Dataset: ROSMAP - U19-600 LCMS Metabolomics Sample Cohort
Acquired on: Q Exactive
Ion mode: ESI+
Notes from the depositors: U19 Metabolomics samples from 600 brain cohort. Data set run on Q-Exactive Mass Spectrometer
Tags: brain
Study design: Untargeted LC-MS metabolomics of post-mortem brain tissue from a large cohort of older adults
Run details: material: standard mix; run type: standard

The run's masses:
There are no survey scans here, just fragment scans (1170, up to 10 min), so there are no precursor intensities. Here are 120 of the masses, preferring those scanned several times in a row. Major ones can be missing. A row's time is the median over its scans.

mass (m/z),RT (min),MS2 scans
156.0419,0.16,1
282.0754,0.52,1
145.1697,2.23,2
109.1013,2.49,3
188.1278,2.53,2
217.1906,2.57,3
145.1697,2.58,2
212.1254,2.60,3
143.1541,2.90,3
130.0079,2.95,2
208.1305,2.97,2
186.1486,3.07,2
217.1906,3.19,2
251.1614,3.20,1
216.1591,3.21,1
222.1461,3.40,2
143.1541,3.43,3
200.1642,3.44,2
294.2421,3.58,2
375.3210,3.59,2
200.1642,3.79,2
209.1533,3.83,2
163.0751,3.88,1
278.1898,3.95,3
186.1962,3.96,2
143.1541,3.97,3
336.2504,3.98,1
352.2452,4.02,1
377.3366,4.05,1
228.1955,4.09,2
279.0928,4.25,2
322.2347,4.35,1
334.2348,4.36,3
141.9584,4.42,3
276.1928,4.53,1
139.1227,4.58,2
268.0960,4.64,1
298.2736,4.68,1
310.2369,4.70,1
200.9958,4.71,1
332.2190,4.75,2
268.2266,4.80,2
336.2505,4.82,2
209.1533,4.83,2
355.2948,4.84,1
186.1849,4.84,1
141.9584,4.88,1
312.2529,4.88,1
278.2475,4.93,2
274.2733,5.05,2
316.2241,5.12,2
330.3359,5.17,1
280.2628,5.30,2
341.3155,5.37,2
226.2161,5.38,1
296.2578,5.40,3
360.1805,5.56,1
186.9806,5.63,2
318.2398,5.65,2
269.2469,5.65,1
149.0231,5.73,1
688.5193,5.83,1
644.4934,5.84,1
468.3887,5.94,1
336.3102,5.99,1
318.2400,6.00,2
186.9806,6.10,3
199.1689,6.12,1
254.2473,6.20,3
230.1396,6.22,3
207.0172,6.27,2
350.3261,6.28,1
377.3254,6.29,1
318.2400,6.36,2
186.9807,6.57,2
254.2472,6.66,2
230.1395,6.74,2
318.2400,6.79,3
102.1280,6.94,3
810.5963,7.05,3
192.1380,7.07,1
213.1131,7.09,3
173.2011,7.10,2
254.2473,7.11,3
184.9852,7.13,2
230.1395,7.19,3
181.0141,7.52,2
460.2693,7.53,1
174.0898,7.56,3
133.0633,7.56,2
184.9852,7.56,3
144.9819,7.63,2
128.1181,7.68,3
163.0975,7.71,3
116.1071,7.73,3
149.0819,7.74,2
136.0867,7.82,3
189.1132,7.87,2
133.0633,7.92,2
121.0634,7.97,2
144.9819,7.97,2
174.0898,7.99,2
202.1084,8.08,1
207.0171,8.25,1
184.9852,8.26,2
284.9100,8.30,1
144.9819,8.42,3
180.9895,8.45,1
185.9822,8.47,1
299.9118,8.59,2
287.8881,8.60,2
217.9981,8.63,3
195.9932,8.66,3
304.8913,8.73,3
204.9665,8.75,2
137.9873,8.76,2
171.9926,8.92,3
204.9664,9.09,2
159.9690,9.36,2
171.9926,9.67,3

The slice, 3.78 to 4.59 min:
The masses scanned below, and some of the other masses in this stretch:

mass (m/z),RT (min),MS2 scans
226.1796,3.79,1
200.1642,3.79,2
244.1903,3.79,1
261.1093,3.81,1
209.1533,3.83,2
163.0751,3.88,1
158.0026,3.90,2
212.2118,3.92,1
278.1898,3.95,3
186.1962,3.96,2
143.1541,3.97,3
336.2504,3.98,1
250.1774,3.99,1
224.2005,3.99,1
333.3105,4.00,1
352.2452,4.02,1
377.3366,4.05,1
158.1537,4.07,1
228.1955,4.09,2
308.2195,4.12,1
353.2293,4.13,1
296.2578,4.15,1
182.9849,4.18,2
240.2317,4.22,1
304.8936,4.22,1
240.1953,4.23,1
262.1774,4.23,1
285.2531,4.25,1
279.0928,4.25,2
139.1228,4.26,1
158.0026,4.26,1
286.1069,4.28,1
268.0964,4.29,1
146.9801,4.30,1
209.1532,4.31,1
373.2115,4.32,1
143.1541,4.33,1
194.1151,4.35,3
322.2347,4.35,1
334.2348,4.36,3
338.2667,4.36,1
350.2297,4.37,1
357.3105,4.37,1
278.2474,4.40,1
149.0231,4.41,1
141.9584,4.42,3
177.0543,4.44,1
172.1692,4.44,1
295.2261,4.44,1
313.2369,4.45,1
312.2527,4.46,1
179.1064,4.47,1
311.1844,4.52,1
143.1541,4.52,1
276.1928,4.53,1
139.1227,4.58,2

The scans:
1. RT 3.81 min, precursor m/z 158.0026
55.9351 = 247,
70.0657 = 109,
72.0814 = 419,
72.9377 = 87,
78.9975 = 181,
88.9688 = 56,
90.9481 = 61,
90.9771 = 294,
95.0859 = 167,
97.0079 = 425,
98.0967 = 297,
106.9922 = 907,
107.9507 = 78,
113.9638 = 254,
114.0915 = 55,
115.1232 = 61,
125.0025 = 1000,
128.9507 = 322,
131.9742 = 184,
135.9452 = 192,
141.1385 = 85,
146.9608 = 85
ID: Not annotated.

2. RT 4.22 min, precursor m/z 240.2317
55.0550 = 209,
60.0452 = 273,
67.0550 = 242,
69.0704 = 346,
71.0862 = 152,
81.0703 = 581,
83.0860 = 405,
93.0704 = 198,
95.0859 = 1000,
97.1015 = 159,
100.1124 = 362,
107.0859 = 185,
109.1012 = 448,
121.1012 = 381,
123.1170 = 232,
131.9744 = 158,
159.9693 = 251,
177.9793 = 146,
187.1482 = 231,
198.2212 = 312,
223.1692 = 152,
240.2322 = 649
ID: Tentative composition C15H30NO+. Possibly formed in the source.
Assigned peaks:
  m/z 240.2322 C15H30NO+ precursor
  m/z 198.2212 C13H28N+ (C2H2O lost)
  m/z 123.1170 C9H15+
  m/z 121.1012 C9H13+
  m/z 109.1012 C8H13+
  m/z 107.0859 C8H11+
  m/z 100.1124 C6H14N+
  m/z 97.1015 C7H13+
  m/z 95.0859 C7H11+
  m/z 93.0704 C7H9+
  m/z 83.0860 C6H11+
  m/z 81.0703 C6H9+
  m/z 71.0862 C5H11+
  m/z 69.0704 C5H9+
  m/z 67.0550 C5H7+
  m/z 60.0452 C2H6NO+
  m/z 55.0550 C4H7+

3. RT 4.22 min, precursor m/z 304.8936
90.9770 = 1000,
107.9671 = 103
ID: Likely inorganic or metal-containing ion.

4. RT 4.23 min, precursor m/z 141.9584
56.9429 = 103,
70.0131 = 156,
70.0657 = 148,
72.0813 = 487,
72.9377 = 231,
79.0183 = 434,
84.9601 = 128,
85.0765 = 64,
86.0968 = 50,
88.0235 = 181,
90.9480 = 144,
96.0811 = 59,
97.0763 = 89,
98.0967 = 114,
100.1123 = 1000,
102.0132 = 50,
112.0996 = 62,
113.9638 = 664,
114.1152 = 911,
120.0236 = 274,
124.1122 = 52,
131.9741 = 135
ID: Reads as iron adduct ion (FeC3H4NO2+). A better scan would help confirm this.

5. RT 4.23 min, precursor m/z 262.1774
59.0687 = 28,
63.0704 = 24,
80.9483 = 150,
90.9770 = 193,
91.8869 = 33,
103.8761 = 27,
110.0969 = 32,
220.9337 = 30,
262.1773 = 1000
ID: The ion is C14H25NNaO2+. This ion alone may not settle the call.

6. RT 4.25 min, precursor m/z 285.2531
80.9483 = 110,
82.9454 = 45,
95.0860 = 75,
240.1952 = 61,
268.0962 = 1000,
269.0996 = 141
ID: Tentative composition C16H33N2O2+. This ion alone may not settle the call. Much of the strong signal is not assigned to this ion.

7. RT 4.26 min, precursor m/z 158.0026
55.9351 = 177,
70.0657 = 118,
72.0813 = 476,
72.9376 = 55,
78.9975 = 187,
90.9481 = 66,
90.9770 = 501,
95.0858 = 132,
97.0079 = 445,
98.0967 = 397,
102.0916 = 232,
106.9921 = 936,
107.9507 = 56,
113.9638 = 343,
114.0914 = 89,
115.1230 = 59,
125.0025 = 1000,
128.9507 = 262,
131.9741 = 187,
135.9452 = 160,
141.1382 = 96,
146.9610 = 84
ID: Unknown.

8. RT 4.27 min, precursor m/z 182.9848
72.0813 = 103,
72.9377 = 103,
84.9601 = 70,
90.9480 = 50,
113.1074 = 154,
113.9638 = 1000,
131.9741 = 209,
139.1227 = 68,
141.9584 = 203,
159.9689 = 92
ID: Likely inorganic or metal-containing ion.

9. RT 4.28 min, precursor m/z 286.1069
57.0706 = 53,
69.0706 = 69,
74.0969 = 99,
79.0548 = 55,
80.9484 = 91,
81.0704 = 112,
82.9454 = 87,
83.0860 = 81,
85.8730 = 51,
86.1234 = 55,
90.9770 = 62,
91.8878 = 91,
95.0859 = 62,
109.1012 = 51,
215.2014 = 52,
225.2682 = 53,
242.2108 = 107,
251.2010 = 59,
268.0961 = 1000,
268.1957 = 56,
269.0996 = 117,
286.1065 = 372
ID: Likely formula C16H15NO4 ([M+H]+, ion C16H16NO4+).
Candidates for C16H15NO4 [M+H]+, with the chance of each:
  Coumarin 343, O=C(O)c1cc2cc3c4c(c2oc1=O)CCCN4CCC3, p=0.47
  not listed, p=0.53
Assigned peaks:
  m/z 286.1065 C16H16NO4+ precursor
  m/z 268.0961 C16H14NO3+ (H2O lost)
  m/z 95.0859 C7H11+
  m/z 83.0860 C6H11+
  m/z 81.0704 C6H9+
  m/z 79.0548 C6H7+
  m/z 69.0706 C5H9+
  m/z 57.0706 C4H9+

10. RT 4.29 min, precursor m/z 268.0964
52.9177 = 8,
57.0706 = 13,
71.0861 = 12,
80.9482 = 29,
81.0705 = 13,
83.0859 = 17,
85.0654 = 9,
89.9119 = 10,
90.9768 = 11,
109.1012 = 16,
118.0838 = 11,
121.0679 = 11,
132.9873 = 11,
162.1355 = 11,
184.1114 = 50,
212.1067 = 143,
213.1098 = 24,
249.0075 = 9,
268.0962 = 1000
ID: Tentative composition C16H14NO3+. A better scan would help confirm this.
Assigned peaks:
  m/z 268.0962 C16H14NO3+ precursor
  m/z 212.1067 C14H14NO+ (C2O2 lost)
  m/z 184.1114 C13H14N+ (C3O3 lost)
  m/z 81.0705 C6H9+

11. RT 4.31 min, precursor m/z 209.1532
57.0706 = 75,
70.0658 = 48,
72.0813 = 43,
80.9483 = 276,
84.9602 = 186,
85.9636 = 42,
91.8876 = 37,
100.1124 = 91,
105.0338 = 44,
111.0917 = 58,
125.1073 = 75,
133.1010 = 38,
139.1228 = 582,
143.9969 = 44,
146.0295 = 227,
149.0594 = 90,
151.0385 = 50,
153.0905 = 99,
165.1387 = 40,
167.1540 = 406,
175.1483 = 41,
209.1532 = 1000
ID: Tentative composition C13H21O2+. A better scan would help confirm this. Much of the strong signal is not assigned to this ion.

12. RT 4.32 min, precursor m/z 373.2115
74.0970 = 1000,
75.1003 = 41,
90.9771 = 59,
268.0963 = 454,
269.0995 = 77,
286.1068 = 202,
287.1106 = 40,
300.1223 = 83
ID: Tentative formulas, best first: C21H29N2O4+ 0.49. Fragments with one fitting formula: 74.0970 C4H12N+.

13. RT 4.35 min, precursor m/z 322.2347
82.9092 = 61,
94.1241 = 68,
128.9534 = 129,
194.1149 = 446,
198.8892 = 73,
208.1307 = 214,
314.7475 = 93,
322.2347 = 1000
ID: Tentative composition C17H33NNaO3+. This ion alone may not settle the call.
Assigned peaks:
  m/z 322.2347 C17H33NNaO3+ precursor
  m/z 208.1307 C10H19NNaO2+
  m/z 194.1149 C9H17NNaO2+

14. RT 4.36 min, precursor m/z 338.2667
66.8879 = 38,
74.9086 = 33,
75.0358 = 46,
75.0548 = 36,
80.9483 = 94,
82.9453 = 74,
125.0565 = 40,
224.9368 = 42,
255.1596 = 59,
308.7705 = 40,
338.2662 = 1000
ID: The ion is C18H37NNaO3+. This ion alone may not settle the call.

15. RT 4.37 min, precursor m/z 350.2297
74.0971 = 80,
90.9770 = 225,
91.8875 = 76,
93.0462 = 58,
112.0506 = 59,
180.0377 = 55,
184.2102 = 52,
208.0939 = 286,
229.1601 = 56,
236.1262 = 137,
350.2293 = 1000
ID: Likely formula C18H33NO4 ([M+Na]+, ion C18H33NNaO4+).

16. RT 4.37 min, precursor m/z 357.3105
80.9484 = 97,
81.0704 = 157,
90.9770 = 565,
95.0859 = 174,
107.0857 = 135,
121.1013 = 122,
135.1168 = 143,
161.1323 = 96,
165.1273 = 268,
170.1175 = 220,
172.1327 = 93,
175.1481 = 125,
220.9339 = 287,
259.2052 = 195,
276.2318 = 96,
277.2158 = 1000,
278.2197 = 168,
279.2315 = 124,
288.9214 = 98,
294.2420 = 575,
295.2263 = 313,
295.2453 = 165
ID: Tentative composition C20H41N2O3+. The call may need more than this one scan. Much of the strong signal is not assigned to this ion.

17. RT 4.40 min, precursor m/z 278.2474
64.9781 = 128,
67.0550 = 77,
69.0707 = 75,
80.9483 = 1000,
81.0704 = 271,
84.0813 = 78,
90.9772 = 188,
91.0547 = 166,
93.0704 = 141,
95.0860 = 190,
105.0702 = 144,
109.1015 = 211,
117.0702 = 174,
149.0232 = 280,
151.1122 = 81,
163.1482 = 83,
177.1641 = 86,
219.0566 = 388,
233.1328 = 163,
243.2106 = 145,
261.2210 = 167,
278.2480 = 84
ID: Tentative composition C18H32NO+. Much of the strong signal is not assigned to this ion.

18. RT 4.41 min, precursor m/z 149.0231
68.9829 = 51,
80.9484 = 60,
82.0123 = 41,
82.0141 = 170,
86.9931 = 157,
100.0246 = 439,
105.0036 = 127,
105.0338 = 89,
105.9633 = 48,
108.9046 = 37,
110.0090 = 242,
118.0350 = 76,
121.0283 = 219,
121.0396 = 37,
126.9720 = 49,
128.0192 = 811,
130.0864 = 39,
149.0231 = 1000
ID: The ion is C8H5O3+. Much of the strong signal is not assigned to this ion.

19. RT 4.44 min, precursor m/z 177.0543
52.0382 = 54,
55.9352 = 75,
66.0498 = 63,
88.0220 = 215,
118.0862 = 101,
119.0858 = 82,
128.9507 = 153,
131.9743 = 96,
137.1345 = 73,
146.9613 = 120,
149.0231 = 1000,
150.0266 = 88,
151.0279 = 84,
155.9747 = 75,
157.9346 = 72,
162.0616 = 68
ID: Tentatively Monoethyl phthalate, CCOC(=O)c1ccccc1C(=O)O (C10H10O4, [M+H-H2O]+).
Candidates for C10H10O4 [M+H-H2O]+, with the chance of each:
  Monoethyl phthalate, CCOC(=O)c1ccccc1C(=O)O, p=0.59
  not listed, p=0.41
Assigned peaks:
  m/z 149.0231 C8H5O3+ (C2H4 lost)

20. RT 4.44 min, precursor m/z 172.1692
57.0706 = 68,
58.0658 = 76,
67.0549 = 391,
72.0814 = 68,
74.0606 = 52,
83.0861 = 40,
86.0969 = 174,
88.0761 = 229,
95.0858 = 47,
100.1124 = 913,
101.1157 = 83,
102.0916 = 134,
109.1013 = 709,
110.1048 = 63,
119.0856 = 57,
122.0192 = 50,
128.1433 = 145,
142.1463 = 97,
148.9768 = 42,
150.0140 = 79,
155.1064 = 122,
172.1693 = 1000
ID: Likely formula C10H21NO ([M+H]+, ion C10H22NO+).
Assigned peaks:
  m/z 172.1693 C10H22NO+ precursor
  m/z 128.1433 C8H18N+ (C2H4O lost)
  m/z 109.1013 C8H13+
  m/z 102.0916 C5H12NO+ (C5H10 lost)
  m/z 100.1124 C6H14N+ (C4H8O lost)
  m/z 95.0858 C7H11+
  m/z 88.0761 C4H10NO+ (C6H12 lost)
  m/z 86.0969 C5H12N+ (C5H10O lost)
  m/z 83.0861 C6H11+ (C4H11NO lost)
  m/z 74.0606 C3H8NO+ (C7H14 lost)
  m/z 72.0814 C4H10N+
  m/z 67.0549 C5H7+
  m/z 58.0658 C3H8N+
  m/z 57.0706 C4H9+

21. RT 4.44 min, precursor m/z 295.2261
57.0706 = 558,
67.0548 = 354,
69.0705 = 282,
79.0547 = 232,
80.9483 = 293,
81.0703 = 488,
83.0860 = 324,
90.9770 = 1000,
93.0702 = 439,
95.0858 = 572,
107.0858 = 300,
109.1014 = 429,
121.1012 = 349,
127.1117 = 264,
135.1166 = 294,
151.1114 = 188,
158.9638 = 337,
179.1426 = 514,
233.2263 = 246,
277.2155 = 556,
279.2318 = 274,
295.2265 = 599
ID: Likely formula C18H30O3 ([M+H]+, ion C18H31O3+).
Assigned peaks:
  m/z 295.2265 C18H31O3+ precursor
  m/z 277.2155 C18H29O2+ (H2O lost)
  m/z 233.2263 C17H29+ (CH2O3 lost)
  m/z 179.1426 C12H19O+
  m/z 151.1114 C10H15O+
  m/z 135.1166 C10H15+
  m/z 127.1117 C8H15O+
  m/z 121.1012 C9H13+
  m/z 109.1014 C8H13+
  m/z 107.0858 C8H11+
  m/z 95.0858 C7H11+
  m/z 93.0702 C7H9+
  m/z 83.0860 C6H11+
  m/z 81.0703 C6H9+
  m/z 79.0547 C6H7+
  m/z 69.0705 C5H9+
  m/z 67.0548 C5H7+
  m/z 57.0706 C4H9+

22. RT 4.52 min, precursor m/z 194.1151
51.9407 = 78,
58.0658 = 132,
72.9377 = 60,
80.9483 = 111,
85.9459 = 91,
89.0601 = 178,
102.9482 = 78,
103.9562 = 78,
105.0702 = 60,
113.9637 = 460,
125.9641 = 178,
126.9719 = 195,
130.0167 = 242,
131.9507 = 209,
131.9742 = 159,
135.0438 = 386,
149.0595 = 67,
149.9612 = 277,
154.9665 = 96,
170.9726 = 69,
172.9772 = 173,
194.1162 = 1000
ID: Likely inorganic or metal-containing ion. A better scan would help confirm this.

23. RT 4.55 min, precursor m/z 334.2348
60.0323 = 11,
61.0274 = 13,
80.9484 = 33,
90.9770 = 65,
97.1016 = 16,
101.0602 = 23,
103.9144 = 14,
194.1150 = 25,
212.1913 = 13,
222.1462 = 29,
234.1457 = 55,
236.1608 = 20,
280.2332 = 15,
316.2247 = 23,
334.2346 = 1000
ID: Tentative composition C18H33NNaO3+. A better scan would help confirm this.

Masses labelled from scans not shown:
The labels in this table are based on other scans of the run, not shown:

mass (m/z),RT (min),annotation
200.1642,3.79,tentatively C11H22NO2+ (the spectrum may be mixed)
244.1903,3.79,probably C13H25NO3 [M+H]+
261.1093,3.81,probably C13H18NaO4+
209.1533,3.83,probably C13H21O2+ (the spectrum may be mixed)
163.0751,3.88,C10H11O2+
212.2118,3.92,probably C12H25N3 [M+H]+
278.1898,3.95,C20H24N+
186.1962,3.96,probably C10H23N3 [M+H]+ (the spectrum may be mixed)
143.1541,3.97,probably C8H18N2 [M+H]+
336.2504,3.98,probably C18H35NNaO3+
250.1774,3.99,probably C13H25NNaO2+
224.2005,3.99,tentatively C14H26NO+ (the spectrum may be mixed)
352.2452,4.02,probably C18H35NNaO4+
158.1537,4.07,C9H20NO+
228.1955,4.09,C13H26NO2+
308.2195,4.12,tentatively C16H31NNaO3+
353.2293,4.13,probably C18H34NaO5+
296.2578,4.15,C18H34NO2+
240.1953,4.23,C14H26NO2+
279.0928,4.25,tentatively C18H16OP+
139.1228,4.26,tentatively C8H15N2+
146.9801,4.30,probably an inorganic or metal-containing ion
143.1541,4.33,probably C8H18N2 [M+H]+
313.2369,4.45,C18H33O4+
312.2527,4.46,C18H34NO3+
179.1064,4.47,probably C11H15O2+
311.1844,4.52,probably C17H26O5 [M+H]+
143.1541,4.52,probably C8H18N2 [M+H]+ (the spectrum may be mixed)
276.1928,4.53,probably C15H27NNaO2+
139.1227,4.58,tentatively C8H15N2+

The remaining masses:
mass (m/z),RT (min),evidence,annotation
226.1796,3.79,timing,probably [M+H-H2O]+ of the molecule that gives 244.1903 (C13H25NO3)
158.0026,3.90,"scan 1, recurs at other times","unassigned (perhaps background, or a peak's tail)"
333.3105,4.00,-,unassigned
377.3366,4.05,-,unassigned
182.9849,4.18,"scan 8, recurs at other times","probably an inorganic or metal-containing ion (perhaps background, or a peak's tail)"
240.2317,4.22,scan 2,tentatively C15H30NO+
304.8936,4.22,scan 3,probably an inorganic or metal-containing ion
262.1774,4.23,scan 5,probably C14H25NNaO2+
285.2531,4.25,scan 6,tentatively C16H33N2O2+ (the spectrum may be mixed)
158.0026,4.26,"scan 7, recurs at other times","unassigned (perhaps background, or a peak's tail)"
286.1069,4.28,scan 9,probably C16H15NO4 [M+H]+
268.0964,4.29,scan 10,tentatively C16H14NO3+
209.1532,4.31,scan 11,tentatively C13H21O2+ (the spectrum may be mixed)
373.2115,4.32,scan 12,unassigned
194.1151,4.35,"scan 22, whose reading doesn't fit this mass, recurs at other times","unassigned (perhaps background, or a peak's tail)"
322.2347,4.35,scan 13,tentatively C17H33NNaO3+
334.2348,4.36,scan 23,tentatively C18H33NNaO3+
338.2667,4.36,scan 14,probably C18H37NNaO3+
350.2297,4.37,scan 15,probably C18H33NO4 [M+Na]+
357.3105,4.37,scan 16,tentatively C20H41N2O3+ (the spectrum may be mixed)
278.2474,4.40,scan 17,tentatively C18H32NO+ (the spectrum may be mixed)
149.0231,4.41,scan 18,probably C8H5O3+ (the spectrum may be mixed)
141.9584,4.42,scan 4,probably an iron adduct ion
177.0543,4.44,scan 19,"tentatively Monoethyl phthalate, C10H10O4 [M+H-H2O]+, usually a lab contaminant"
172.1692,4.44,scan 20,probably C10H21NO [M+H]+
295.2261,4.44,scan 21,probably C18H30O3 [M+H]+

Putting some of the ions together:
- At 3.79 min, 2 masses probably come from one molecule, C13H25NO3: 244.1903 [M+H]+ and 226.1796 [M+H-H2O]+.